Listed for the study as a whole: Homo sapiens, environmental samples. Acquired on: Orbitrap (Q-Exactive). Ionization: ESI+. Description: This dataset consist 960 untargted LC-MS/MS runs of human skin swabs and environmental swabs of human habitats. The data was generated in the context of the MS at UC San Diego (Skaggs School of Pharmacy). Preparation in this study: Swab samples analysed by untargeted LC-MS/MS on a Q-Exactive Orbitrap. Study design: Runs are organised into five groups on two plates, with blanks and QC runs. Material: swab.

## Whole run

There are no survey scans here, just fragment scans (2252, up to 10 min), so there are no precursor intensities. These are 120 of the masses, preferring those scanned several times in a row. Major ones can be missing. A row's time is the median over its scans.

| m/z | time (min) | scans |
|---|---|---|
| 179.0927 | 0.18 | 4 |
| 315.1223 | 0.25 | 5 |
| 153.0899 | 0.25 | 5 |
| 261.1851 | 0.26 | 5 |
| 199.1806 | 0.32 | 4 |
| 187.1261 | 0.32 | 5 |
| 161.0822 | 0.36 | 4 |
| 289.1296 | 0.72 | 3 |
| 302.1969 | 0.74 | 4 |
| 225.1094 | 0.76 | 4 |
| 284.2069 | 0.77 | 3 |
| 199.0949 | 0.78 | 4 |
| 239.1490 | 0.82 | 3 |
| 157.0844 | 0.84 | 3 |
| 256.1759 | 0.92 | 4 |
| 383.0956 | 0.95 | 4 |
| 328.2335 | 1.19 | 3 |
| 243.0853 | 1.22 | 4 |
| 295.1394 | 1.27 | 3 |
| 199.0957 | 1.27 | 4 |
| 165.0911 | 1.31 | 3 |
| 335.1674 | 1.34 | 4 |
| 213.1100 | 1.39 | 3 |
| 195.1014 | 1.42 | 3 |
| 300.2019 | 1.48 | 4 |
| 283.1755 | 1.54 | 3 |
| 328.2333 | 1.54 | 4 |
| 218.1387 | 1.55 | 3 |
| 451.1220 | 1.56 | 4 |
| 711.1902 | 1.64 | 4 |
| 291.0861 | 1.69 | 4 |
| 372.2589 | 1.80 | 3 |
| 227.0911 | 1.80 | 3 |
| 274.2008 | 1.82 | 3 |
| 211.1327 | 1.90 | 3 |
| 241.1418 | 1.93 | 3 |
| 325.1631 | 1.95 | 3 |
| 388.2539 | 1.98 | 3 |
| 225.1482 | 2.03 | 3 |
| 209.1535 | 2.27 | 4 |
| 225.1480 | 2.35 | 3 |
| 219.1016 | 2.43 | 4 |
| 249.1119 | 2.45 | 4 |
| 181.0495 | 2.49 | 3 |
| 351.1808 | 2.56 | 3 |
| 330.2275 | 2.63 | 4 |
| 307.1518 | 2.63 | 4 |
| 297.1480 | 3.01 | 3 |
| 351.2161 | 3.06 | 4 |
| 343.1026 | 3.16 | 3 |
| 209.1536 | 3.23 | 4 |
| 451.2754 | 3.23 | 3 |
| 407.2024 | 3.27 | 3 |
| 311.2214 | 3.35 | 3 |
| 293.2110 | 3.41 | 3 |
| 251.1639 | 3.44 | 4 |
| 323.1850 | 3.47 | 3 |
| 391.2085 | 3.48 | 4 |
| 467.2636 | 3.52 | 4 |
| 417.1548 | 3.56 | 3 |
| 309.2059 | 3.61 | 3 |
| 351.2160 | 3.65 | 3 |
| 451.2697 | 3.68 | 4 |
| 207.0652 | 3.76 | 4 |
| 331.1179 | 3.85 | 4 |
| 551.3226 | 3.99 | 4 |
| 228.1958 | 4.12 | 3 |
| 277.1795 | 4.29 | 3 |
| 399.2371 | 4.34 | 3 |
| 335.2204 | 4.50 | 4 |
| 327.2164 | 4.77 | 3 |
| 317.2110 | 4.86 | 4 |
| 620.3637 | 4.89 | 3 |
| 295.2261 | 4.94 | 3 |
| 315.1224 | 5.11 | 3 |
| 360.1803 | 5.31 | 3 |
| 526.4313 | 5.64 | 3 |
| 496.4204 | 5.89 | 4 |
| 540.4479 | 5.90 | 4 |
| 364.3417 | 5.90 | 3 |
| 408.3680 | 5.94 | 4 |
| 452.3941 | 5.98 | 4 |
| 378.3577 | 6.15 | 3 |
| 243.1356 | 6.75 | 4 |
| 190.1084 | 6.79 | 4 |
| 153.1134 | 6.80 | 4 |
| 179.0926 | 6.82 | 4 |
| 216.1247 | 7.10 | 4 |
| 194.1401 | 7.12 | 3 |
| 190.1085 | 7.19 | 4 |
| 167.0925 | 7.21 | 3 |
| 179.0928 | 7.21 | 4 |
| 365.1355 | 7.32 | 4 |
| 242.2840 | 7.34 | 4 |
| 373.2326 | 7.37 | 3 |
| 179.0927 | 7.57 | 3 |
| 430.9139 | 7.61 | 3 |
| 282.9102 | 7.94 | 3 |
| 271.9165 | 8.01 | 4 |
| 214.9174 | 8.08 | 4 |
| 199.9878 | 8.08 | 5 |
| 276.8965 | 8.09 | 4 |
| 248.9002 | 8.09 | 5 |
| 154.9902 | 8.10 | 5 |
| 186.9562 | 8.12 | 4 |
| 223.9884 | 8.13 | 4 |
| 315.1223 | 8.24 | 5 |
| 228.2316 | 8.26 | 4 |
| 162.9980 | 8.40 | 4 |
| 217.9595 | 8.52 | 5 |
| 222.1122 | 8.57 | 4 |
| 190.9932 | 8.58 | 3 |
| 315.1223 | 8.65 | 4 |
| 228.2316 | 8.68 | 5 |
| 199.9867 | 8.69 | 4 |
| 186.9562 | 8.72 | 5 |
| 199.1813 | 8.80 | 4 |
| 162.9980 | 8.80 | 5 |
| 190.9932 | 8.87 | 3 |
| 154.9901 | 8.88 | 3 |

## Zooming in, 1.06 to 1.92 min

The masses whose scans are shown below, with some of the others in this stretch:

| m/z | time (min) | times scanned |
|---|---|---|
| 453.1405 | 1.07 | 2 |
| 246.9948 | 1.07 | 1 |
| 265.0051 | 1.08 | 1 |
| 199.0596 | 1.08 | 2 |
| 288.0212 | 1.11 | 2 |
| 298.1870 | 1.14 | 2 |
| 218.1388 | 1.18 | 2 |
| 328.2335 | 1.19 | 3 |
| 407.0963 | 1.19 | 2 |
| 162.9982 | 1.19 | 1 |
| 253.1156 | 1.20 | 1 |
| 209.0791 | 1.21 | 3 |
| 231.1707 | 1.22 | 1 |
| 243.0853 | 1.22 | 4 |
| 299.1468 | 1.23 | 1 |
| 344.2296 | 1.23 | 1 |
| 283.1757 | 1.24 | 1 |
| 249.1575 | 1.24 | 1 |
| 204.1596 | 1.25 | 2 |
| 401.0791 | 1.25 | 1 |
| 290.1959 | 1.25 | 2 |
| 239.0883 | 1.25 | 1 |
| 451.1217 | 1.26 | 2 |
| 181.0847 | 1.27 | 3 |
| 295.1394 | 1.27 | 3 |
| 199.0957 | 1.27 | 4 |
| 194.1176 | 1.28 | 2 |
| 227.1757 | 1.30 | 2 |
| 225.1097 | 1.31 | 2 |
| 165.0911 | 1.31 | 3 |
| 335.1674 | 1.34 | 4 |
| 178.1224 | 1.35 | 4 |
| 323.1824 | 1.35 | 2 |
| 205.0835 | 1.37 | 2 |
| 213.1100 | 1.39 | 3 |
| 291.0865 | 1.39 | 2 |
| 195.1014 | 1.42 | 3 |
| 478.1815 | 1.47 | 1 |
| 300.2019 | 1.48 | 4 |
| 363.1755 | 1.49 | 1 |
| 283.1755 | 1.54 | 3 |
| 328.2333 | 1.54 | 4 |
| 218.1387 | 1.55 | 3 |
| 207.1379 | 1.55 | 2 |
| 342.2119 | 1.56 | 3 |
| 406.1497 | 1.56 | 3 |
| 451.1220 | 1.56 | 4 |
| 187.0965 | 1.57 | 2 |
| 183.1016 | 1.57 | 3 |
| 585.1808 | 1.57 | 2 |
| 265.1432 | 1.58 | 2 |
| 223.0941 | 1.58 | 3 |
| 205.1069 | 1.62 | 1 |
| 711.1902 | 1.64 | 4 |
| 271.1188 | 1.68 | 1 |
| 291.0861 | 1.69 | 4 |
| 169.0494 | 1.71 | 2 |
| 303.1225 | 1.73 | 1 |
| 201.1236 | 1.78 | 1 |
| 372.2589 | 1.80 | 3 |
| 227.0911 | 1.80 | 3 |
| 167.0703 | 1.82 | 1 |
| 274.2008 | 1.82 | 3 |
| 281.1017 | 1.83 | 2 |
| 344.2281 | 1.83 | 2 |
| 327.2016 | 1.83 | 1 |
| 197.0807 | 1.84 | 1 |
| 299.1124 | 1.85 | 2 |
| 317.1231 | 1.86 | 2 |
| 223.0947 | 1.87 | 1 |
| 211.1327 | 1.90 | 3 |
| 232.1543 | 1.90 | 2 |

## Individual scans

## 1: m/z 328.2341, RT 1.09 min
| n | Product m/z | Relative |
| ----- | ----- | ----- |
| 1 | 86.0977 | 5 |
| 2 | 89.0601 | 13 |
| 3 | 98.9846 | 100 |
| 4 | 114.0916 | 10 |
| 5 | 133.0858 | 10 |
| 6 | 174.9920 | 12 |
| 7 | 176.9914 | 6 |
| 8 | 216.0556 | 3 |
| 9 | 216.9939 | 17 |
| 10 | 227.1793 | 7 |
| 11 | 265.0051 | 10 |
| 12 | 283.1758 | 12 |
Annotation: Mass differences fit C2H7N to 283.1758. Fragments with one fitting formula: 114.0916 C6H12NO+, 89.0601 C4H9O2+.

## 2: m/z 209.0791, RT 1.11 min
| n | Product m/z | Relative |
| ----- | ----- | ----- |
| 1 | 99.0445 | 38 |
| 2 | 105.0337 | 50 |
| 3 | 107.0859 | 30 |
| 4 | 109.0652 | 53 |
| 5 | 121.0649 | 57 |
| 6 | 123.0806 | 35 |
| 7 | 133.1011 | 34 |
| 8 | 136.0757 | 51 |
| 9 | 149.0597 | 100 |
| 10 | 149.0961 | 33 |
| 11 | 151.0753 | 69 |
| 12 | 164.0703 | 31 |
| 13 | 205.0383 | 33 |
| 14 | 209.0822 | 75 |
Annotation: Fragments with one fitting formula: 133.1011 C10H13+, 109.0652 C7H9O+, 107.0859 C8H11+, 99.0445 C5H7O2+.

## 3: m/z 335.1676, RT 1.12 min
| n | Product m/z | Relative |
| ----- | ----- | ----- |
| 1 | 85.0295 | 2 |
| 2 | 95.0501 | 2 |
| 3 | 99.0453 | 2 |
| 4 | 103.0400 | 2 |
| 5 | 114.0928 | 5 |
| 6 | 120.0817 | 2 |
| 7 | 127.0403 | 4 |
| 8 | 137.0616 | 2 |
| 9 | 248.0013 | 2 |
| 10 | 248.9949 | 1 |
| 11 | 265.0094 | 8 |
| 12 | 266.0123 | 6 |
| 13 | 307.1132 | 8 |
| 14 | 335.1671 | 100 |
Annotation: Fragments with one fitting formula: 120.0817 C8H10N+, 103.0400 C4H7O3+, 95.0501 C6H7O+.

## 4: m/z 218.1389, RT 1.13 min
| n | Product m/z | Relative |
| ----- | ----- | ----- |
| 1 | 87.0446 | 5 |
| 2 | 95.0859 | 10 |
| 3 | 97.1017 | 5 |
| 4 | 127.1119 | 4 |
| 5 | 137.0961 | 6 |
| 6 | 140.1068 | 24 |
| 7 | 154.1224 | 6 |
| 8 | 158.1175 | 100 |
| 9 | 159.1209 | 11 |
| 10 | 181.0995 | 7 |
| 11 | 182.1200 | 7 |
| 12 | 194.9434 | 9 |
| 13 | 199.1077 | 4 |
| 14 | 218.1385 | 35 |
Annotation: The ion is C10H20NO4+.
Fragment ions:
87.0446 = C4H7O2+
95.0859 = C7H11+
97.1017 = C7H13+
137.0961 = C9H13O+
140.1068 = C8H14NO+ (loss of C2H6O3)
154.1224 = C9H16NO+ (loss of CH2O2 + H2O)
158.1175 = C8H16NO2+ (loss of C2H4O2)
218.1385 = C10H20NO4+ (precursor)

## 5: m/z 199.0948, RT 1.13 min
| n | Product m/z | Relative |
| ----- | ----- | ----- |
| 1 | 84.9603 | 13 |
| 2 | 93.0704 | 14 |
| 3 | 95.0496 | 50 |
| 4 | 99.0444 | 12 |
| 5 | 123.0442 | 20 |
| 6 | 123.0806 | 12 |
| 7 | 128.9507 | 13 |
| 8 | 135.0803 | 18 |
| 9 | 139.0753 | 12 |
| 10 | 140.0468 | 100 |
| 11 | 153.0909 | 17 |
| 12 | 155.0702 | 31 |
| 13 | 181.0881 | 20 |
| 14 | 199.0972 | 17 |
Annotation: Mass differences fit CH2O2 to 153.0909. Fragments with one fitting formula: 123.0442 C7H7O2+, 99.0444 C5H7O2+.

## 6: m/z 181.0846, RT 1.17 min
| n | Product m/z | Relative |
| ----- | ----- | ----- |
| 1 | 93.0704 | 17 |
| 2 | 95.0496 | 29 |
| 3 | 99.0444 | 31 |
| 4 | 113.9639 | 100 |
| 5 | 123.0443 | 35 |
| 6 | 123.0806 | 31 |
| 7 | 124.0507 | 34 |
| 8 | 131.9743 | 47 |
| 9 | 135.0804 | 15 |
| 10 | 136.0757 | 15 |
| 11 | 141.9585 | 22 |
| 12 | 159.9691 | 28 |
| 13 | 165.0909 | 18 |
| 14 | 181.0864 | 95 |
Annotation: Likely formula C10H12O3 ([M+H]+, ion C10H13O3+).

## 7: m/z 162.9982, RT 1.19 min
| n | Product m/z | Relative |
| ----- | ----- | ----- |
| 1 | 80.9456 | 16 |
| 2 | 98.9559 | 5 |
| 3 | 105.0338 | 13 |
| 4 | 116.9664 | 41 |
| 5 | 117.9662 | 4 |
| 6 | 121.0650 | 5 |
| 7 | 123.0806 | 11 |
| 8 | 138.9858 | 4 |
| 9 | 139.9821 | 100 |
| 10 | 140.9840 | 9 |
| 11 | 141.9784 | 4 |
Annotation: Likely inorganic or metal-containing ion.

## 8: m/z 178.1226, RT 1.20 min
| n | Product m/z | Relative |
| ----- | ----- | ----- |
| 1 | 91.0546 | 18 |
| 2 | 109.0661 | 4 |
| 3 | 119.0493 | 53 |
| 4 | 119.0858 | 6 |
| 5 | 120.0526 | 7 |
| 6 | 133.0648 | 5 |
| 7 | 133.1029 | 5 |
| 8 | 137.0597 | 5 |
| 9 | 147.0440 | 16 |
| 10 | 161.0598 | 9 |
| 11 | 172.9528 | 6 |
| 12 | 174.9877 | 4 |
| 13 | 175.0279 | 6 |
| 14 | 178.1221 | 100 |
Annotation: The ion is C11H16NO+.
Fragment ions:
91.0546 = C7H7+ (loss of C4H9NO)
119.0493 = C8H7O+ (loss of C3H9N)
119.0858 = C9H11+ (loss of C2H5NO)
133.0648 = C9H9O+ (loss of C2H7N)
178.1221 = C11H16NO+ (precursor)

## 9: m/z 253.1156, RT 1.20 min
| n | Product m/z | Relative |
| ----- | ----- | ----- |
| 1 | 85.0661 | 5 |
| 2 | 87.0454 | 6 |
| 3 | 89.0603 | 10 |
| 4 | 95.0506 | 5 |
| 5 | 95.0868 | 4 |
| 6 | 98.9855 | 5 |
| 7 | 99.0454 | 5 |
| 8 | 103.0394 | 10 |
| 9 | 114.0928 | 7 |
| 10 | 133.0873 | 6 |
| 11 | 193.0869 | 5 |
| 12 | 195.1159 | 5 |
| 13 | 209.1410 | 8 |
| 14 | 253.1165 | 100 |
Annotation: Fragments with one fitting formula: 103.0394 C4H7O3+, 89.0603 C4H9O2+.

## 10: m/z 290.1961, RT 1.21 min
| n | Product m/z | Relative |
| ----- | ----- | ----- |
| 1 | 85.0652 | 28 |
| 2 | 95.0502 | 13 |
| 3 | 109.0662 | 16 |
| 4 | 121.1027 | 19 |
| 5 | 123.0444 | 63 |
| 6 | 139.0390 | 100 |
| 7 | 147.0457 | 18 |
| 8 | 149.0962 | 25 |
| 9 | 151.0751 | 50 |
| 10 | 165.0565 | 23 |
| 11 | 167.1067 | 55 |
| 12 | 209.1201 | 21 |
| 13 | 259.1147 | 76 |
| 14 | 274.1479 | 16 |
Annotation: Ion formula probably C14H28NO5+. A better scan would help confirm this.
Fragment ions:
85.0652 = C5H9O+
95.0502 = C6H7O+
123.0444 = C7H7O2+
139.0390 = C7H7O3+
149.0962 = C10H13O+
151.0751 = C9H11O2+

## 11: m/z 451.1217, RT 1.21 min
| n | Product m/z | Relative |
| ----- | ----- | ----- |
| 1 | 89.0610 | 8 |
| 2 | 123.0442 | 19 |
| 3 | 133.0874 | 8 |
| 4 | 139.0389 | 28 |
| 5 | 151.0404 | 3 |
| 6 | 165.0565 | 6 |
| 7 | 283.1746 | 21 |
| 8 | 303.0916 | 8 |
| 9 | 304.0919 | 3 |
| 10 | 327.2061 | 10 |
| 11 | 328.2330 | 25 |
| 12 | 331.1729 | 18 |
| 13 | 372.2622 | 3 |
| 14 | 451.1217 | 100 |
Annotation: No annotation.

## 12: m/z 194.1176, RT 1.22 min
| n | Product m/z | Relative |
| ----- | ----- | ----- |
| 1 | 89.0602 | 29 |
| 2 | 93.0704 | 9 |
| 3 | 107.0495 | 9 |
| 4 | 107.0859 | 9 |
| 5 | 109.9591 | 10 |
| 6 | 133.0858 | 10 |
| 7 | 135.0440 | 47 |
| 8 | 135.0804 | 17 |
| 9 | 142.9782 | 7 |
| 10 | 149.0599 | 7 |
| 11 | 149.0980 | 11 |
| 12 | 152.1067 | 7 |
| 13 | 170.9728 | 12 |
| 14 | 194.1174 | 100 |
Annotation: Likely formula C11H15NO2 ([M+H]+, ion C11H16NO2+).
Fragment ions:
93.0704 = C7H9+
107.0495 = C7H7O+ (loss of C4H9NO)
107.0859 = C8H11+ (loss of C3H5NO2)
135.0440 = C8H7O2+ (loss of C3H9N)
149.0599 = C9H9O2+ (loss of C2H7N)
152.1067 = C9H14NO+ (loss of C2H2O)
194.1174 = C11H16NO2+ (precursor)

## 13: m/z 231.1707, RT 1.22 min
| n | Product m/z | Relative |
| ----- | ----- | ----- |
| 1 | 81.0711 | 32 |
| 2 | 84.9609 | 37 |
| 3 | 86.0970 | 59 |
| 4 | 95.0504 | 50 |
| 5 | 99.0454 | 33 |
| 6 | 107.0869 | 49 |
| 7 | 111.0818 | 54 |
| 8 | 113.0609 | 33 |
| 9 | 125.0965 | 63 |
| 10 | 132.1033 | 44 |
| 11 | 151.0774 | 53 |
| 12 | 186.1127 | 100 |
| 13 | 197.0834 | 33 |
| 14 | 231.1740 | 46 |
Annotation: The ion is C11H23N2O3+. A better scan would help confirm this.

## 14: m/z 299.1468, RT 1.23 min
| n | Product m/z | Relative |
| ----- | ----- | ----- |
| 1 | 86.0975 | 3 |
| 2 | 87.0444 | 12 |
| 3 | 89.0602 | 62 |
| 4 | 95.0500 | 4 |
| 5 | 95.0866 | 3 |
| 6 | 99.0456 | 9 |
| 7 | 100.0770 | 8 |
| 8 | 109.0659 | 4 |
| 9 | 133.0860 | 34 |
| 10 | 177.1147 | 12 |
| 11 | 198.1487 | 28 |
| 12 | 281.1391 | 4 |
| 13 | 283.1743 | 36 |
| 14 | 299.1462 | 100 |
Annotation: Likely formula C13H24O6 ([M+Na]+, ion C13H24NaO6+). A better scan would help confirm this.
Fragment ions:
87.0444 = C4H7O2+
89.0602 = C4H9O2+
95.0500 = C6H7O+
95.0866 = C7H11+
109.0659 = C7H9O+
133.0860 = C6H13O3+
299.1462 = C13H24NaO6+ (precursor)

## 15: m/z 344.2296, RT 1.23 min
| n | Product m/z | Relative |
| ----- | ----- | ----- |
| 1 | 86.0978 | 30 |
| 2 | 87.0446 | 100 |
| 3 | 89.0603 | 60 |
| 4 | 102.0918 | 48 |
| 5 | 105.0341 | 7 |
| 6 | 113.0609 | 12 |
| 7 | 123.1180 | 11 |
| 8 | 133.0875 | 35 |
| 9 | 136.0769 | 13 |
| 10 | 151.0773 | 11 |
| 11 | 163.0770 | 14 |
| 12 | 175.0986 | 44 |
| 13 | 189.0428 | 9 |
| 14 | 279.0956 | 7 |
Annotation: The ion is C14H34NO8+. A better scan would help confirm this.
Fragment ions:
87.0446 = C4H7O2+
89.0603 = C4H9O2+
105.0341 = C7H5O+
113.0609 = C6H9O2+
123.1180 = C9H15+
175.0986 = C11H13NO+•

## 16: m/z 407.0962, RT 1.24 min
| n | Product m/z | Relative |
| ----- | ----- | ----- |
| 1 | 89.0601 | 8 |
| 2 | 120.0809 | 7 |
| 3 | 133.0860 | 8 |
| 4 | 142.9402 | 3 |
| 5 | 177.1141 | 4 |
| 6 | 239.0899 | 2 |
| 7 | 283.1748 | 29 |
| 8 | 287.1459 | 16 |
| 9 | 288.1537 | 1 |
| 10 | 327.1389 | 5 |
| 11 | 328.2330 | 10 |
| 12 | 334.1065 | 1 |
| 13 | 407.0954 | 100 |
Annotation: Mass differences fit SO3 to 327.1389. Fragments with one fitting formula: 120.0809 C8H10N+, 89.0601 C4H9O2+.

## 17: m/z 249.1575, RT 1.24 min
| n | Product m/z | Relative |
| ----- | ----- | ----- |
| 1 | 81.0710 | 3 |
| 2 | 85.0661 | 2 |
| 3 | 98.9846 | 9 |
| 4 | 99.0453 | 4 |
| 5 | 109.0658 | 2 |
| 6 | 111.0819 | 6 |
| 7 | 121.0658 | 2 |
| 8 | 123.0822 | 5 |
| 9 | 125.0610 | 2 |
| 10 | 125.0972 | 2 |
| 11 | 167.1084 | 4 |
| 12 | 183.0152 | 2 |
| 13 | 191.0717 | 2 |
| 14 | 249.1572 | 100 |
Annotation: The ion is C12H22N2NaO2+. A better scan would help confirm this.

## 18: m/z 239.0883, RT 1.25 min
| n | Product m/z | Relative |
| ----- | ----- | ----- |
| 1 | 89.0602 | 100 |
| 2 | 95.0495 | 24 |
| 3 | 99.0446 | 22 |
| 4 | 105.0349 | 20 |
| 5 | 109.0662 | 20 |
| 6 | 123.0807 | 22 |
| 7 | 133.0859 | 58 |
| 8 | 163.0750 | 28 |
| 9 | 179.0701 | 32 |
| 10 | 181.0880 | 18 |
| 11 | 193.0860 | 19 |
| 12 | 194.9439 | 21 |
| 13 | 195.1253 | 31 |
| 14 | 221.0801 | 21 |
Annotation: Fragments with one fitting formula: 99.0446 C5H7O2+, 95.0495 C6H7O+, 89.0602 C4H9O2+.

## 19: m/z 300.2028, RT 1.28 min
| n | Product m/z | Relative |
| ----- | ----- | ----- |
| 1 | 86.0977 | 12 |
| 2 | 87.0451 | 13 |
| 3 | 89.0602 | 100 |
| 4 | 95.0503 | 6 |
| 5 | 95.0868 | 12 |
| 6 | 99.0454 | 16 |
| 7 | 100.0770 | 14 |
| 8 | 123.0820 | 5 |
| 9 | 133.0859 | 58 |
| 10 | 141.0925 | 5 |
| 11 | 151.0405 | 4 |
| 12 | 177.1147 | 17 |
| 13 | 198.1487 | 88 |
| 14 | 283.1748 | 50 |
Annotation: The ion is C12H30NO7+.
Fragment ions:
87.0451 = C4H7O2+
89.0602 = C4H9O2+
95.0503 = C6H7O+
133.0859 = C6H13O3+
198.1487 = C11H20NO2+
283.1748 = C12H27O7+ (loss of NH3)

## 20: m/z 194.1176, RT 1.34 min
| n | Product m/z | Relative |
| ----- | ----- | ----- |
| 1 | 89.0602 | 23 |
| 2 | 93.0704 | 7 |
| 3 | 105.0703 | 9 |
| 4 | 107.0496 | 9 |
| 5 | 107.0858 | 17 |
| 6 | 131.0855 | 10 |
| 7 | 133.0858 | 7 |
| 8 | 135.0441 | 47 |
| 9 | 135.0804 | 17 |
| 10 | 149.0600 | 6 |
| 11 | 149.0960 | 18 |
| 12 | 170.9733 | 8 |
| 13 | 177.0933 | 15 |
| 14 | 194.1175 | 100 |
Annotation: The ion is C11H16NO2+.
Fragment ions:
93.0704 = C7H9+
105.0703 = C8H9+ (loss of C3H7NO2)
107.0496 = C7H7O+ (loss of C4H9NO)
107.0858 = C8H11+ (loss of C3H5NO2)
131.0855 = C10H11+ (loss of CH5NO2)
135.0441 = C8H7O2+ (loss of C3H9N)
149.0600 = C9H9O2+ (loss of C2H7N)
149.0960 = C10H13O+ (loss of CH3NO)
194.1175 = C11H16NO2+ (precursor)

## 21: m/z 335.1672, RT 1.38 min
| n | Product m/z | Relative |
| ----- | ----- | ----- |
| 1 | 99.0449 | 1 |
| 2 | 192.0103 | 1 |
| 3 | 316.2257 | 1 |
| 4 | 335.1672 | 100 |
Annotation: Likely formula C13H28O8 ([M+Na]+, ion C13H28NaO8+). Class: Glycerolipids. Another ion of the same compound would help confirm this.
Fragment ions:
99.0449 = C5H7O2+
335.1672 = C13H28NaO8+ (precursor)

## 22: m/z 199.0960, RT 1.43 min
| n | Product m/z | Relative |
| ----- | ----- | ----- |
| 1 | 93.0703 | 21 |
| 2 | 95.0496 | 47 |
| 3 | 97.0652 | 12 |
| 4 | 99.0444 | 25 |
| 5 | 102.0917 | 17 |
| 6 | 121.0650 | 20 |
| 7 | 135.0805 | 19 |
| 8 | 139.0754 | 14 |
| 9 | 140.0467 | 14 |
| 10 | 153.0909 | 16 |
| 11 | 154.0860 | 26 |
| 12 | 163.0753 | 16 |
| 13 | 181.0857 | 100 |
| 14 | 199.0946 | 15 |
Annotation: Likely formula C10H14O4 ([M+H]+, ion C10H15O4+).
Fragment ions:
93.0703 = C7H9+
95.0496 = C6H7O+
97.0652 = C6H9O+
99.0444 = C5H7O2+
121.0650 = C8H9O+ (loss of C2H6O3)
139.0754 = C8H11O2+ (loss of C2H4O2)
140.0467 = C7H8O3+•
153.0909 = C9H13O2+ (loss of CH2O2)
163.0753 = C10H11O2+ (loss of 2 H2O)
181.0857 = C10H13O3+ (loss of H2O)
199.0946 = C10H15O4+ (precursor)

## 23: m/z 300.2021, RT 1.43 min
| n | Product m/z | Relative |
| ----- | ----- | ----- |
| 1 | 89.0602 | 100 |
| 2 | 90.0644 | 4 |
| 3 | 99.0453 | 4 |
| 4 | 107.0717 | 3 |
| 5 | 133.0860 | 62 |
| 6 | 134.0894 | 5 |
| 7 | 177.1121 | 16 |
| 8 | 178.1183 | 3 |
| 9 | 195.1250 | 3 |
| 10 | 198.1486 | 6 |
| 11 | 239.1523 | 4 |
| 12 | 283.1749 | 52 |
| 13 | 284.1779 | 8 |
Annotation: Best structure, with high confidence: Hexaethylene glycol, OCCOCCOCCOCCOCCOCCO (C12H26O7, [M+NH4]+). Class: Organooxygen compounds.
Structure candidates for C12H26O7 [M+NH4]+, most likely first:
Hexaethylene glycol, OCCOCCOCCOCCOCCOCCO (93%)
not listed (7%)
Fragment ions:
89.0602 = C4H9O2+
133.0860 = C6H13O3+
198.1486 = C11H20NO2+
283.1749 = C12H27O7+ (loss of NH3)

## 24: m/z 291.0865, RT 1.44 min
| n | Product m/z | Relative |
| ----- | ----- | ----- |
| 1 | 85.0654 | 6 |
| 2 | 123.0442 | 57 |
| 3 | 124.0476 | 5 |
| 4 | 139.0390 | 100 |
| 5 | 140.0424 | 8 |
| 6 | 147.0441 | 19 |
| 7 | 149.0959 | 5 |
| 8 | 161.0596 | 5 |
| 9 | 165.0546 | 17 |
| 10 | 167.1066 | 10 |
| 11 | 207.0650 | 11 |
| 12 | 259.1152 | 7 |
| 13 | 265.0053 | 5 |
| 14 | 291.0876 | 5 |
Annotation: C15H14O6, seen as [M+H]+. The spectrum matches epicatechin, Oc1cc(O)c2c(c1)OC(c1ccc(O)c(O)c1)C(O)C2 (MSI level 2). The isomer 3`,4,4`,5,7-Pentahydroxyflavan (Oc1cc(O)c2c(c1)OC(c1ccc(O)c(O)c1)CC2O) fits about as well. Belongs to Phenylpropanoids and polyketides > Flavonoids.
Fragment ions:
123.0442 = C7H7O2+
139.0390 = C7H7O3+
147.0441 = C9H7O2+
161.0596 = C10H9O2+
165.0546 = C9H9O3+
207.0650 = C11H11O4+ (loss of C4H4O2)
291.0876 = C15H15O6+ (precursor)

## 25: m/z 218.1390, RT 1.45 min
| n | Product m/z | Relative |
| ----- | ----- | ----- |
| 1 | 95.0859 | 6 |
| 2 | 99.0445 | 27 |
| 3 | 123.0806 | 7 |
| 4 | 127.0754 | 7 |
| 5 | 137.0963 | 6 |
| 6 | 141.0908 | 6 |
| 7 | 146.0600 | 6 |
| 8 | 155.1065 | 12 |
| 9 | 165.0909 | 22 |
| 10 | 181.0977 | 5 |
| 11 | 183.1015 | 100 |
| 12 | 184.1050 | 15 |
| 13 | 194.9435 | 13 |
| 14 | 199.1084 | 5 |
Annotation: Likely formula C10H16O4 ([M+NH4]+, ion C10H20NO4+).
Structure candidates for C10H16O4 [M+NH4]+, most likely first:
6,9-dioxo-decanoic acid, CC(=O)CCC(=O)CCCCC(=O)O (17%)
not listed (83%)
Fragment ions:
95.0859 = C7H11+
99.0445 = C5H7O2+
127.0754 = C7H11O2+ (loss of C3H9NO2)
137.0963 = C9H13O+
141.0908 = C8H13O2+ (loss of C2H7NO2)
155.1065 = C9H15O2+ (loss of CH5NO2)
165.0909 = C10H13O2+ (loss of 2 H2O + NH3)
183.1015 = C10H15O3+ (loss of H2O + NH3)

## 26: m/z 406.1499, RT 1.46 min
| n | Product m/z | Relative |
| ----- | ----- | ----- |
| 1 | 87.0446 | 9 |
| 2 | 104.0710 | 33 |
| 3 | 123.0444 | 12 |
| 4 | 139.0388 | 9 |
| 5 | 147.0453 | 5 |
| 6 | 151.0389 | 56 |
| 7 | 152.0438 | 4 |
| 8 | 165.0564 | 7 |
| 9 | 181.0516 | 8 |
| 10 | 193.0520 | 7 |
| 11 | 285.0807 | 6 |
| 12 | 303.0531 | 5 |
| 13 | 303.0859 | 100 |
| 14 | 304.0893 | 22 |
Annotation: Likely formula C20H23NO8 ([M+H]+, ion C20H24NO8+). Class: Flavonoids.
Structure candidates for C20H23NO8 [M+H]+, most likely first:
O=C(O)CCCNCc1c(O)cc(O)c2c1OC(c1ccc(O)c(O)c1)C(O)C2 (in silico) (20%)
not listed (80%)
Fragment ions:
87.0446 = C4H7O2+
104.0710 = C4H10NO2+
123.0444 = C7H7O2+
139.0388 = C7H7O3+
147.0453 = C9H7O2+
151.0389 = C8H7O3+
303.0859 = C16H15O6+

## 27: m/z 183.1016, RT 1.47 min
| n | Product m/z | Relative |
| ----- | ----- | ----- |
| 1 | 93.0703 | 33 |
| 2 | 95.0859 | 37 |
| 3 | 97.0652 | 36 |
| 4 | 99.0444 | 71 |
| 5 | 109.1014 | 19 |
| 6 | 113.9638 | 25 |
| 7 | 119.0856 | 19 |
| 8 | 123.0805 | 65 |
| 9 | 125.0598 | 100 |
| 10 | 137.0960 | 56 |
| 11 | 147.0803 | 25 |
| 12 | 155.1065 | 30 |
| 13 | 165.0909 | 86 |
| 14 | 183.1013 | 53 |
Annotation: Elutes with scan 25, and together they fit one molecule, C10H16O4, as [M+NH4]+ there and [M+H-H2O]+ here. The ion is then C10H15O3+.
Fragment ions:
93.0703 = C7H9+ (loss of C3H6O3)
95.0859 = C7H11+ (loss of C3H4O3)
97.0652 = C6H9O+ (loss of C4H6O2)
99.0444 = C5H7O2+ (loss of C5H8O)
109.1014 = C8H13+ (loss of C2H2O3)
119.0856 = C9H11+ (loss of CH2O2 + H2O)
125.0598 = C7H9O2+ (loss of C3H6O)
137.0960 = C9H13O+ (loss of CH2O2)
147.0803 = C10H11O+ (loss of 2 H2O)
155.1065 = C9H15O2+ (loss of CO)
165.0909 = C10H13O2+ (loss of H2O)
183.1013 = C10H15O3+ (precursor)

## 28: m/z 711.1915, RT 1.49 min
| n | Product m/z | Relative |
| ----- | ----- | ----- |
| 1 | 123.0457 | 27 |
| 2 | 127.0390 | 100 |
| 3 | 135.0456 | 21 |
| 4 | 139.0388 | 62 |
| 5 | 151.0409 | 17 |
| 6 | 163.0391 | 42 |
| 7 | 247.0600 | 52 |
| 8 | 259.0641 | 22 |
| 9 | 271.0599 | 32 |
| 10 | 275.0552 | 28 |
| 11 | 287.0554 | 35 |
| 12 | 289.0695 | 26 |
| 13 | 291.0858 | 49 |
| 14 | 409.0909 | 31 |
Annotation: Likely formula C35H34O16 ([M+H]+, ion C35H35O16+). Class: Flavonoids.
Structure candidates for C35H34O16 [M+H]+, most likely first:
Oc1cc(O)c2c(c1)OC(c1ccc(O)c(O)c1)C(OC1OCC(O)C(O)C1O)C2c1c(O)cc(O)c2c1OC(c1ccc(O)c(O)c1)C(O)C2 (in silico) (16%)
Oc1cc(O)c2c(c1)OC(c1ccc(O)c(O)c1)C(O)C2c1c(OC2OCC(O)C(O)C2O)cc(O)c2c1OC(c1ccc(O)c(O)c1)C(O)C2 (6%)
not listed (78%)
Fragment ions:
127.0390 = C6H7O3+
139.0388 = C7H7O3+
163.0391 = C9H7O3+
247.0600 = C13H11O5+
271.0599 = C15H11O5+
275.0552 = C14H11O6+
287.0554 = C15H11O6+
291.0858 = C15H15O6+
409.0909 = C22H17O8+

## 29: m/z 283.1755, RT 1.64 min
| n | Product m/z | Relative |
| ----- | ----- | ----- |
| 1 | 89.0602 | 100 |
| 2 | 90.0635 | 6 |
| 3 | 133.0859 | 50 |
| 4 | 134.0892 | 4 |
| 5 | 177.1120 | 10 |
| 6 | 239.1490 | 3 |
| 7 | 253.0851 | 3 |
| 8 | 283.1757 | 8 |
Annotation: This mass peaks at the same time as that of scan 23, and together they fit one molecule, C12H26O7, as [M+NH4]+ there and [M+H]+ here. Putatively Hexaethylene glycol (C12H26O7, [M+H]+): OCCOCCOCCOCCOCCOCCO. Class: Organic oxygen compounds > Organooxygen compounds.
Fragment ions:
89.0602 = C4H9O2+
133.0859 = C6H13O3+
177.1120 = C8H17O4+
239.1490 = C10H23O6+ (loss of C2H4O)
283.1757 = C12H27O7+ (precursor)

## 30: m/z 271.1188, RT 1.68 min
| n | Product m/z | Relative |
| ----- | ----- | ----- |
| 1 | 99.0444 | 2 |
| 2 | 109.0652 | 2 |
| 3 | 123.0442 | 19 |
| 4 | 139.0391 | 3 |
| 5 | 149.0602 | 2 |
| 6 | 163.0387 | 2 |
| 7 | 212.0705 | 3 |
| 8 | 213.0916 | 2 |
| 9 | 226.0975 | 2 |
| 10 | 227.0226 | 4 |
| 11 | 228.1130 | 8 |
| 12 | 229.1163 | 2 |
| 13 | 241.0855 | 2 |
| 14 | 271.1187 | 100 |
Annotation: Formula only (level 4): C14H14N4O2, [M+H]+.
Fragment ions:
99.0444 = C5H7O2+
109.0652 = C7H9O+
123.0442 = C7H7O2+
149.0602 = C9H9O2+
212.0705 = C13H10NO2+ (loss of CH5N3)
226.0975 = C13H12N3O+ (loss of CH3NO)
228.1130 = C13H14N3O+ (loss of HNCO)
271.1187 = C14H15N4O2+ (precursor)

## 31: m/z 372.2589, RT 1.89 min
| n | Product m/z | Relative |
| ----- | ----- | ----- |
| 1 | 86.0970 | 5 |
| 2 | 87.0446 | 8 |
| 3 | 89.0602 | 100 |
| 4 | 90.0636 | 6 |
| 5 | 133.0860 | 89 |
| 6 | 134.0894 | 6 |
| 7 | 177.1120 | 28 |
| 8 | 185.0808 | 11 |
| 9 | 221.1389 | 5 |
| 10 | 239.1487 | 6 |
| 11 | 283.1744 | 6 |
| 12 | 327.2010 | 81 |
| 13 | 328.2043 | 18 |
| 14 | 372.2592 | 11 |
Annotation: Likely formula C16H34O8 ([M+NH4]+, ion C16H38NO8+). Class: Organooxygen compounds.
Fragment ions:
87.0446 = C4H7O2+
89.0602 = C4H9O2+
133.0860 = C6H13O3+
177.1120 = C8H17O4+
185.0808 = C9H13O4+
239.1487 = C10H23O6+
283.1744 = C12H27O7+ (loss of C4H11NO)
327.2010 = C14H31O8+ (loss of C2H7N)
372.2592 = C16H38NO8+ (precursor)

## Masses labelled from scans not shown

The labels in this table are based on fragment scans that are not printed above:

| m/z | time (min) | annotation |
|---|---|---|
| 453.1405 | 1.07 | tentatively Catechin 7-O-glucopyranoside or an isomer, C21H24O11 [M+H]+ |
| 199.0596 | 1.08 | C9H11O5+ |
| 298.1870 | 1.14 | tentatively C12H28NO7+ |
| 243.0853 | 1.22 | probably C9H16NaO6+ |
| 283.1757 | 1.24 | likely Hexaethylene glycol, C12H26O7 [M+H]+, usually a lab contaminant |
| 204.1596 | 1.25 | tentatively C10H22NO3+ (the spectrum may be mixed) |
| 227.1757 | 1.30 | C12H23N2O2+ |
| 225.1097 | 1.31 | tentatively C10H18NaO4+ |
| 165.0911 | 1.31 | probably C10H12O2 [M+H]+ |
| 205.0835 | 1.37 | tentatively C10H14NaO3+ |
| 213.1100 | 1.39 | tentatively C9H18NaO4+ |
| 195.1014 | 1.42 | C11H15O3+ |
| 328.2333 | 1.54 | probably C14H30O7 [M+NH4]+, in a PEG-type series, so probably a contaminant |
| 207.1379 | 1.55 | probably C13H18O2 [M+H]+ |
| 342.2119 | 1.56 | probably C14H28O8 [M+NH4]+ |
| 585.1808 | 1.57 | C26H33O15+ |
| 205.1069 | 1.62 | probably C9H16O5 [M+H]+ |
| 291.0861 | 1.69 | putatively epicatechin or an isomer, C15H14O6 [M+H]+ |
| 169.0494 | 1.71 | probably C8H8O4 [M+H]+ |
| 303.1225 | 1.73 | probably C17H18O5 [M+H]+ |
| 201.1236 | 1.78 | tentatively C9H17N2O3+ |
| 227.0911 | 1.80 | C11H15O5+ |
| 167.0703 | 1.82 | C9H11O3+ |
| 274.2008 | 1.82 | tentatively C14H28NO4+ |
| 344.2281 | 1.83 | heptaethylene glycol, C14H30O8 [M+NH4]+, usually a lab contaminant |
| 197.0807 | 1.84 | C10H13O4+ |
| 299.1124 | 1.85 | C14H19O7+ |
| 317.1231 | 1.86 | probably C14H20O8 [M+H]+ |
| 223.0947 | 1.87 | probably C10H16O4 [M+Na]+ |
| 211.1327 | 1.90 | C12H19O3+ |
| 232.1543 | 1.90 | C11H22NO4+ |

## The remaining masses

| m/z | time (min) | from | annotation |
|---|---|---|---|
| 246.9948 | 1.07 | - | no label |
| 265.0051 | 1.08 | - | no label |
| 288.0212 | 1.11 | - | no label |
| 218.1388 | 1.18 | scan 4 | C10H20NO4+ |
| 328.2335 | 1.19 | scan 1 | no label |
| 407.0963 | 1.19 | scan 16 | no label |
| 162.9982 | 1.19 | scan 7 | probably an inorganic or metal-containing ion |
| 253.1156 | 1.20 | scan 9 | no label |
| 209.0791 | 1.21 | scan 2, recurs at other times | no label (perhaps background, or a peak's tail) |
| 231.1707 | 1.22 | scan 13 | probably C11H23N2O3+ |
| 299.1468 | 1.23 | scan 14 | probably C13H24O6 [M+Na]+ |
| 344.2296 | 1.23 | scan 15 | probably C14H34NO8+ |
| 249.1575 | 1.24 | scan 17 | probably C12H22N2NaO2+ |
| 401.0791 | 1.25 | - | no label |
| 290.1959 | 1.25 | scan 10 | tentatively C14H28NO5+ |
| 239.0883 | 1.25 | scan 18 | no label |
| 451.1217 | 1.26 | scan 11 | no label |
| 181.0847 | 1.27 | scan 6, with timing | probably [M+H-H2O]+ of the molecule that gives 199.0957 (C10H14O4) |
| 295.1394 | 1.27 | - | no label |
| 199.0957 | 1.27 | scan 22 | probably C10H14O4 [M+H]+ |
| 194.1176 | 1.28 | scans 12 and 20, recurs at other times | probably C11H15NO2 [M+H]+ (perhaps background, or a peak's tail) |
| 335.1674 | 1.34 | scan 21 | probably C13H28O8 [M+Na]+ |
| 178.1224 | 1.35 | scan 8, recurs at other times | C11H16NO+ (perhaps background, or a peak's tail) |
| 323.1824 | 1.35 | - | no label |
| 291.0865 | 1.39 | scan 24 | putatively epicatechin or an isomer, C15H14O6 [M+H]+ |
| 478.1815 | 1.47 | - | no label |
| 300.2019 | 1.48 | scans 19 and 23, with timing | probably [M+NH4]+ of the molecule that gives 283.1755 (putatively Hexaethylene glycol), usually a lab contaminant |
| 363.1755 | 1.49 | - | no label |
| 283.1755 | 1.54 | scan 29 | putatively Hexaethylene glycol, C12H26O7 [M+H]+, usually a lab contaminant |
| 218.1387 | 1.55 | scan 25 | probably C10H16O4 [M+NH4]+ |
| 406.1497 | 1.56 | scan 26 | probably C20H23NO8 [M+H]+ |
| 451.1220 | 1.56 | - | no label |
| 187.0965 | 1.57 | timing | probably [M+H-H2O]+ of the molecule that gives 205.1069 (C9H16O5) |
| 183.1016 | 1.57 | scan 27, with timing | probably [M+H-H2O]+ of the molecule that gives 218.1387 (C10H16O4) |
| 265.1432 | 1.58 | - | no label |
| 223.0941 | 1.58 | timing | probably [M+Na]+ of the molecule that gives 218.1387 (C10H16O4) |
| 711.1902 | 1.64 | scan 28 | probably C35H34O16 [M+H]+ |
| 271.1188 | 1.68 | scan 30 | probably C14H14N4O2 [M+H]+ |
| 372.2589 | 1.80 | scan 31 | probably C16H34O8 [M+NH4]+, in a PEG-type series, so probably a contaminant |
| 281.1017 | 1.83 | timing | probably [M+H-2H2O]+ of the molecule that gives 317.1231 (C14H20O8) |
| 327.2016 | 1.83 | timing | probably [M+H]+ of the molecule that gives 344.2281 (heptaethylene glycol), usually a lab contaminant |

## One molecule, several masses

- At 1.27 min, 2 masses probably come from one molecule, C10H14O4: 199.0957 [M+H]+ and 181.0847 [M+H-H2O]+.
- At 1.54 min, 2 masses probably come from one molecule, putatively Hexaethylene glycol (C12H26O7), usually a lab contaminant: 283.1755 [M+H]+ and 300.2019 [M+NH4]+.
- At 1.55 min, 3 masses probably come from one molecule, C10H16O4: 218.1387 [M+NH4]+, 223.0941 [M+Na]+ and 183.1016 [M+H-H2O]+.
- At 1.62 min, 2 masses probably come from one molecule, C9H16O5: 205.1069 [M+H]+ and 187.0965 [M+H-H2O]+.
- At 1.83 min, 2 masses probably come from one molecule, heptaethylene glycol (C14H30O8), usually a lab contaminant: 344.2281 [M+NH4]+ and 327.2016 [M+H]+.
- At 1.86 min, 2 masses probably come from one molecule, C14H20O8: 317.1231 [M+H]+ and 281.1017 [M+H-2H2O]+.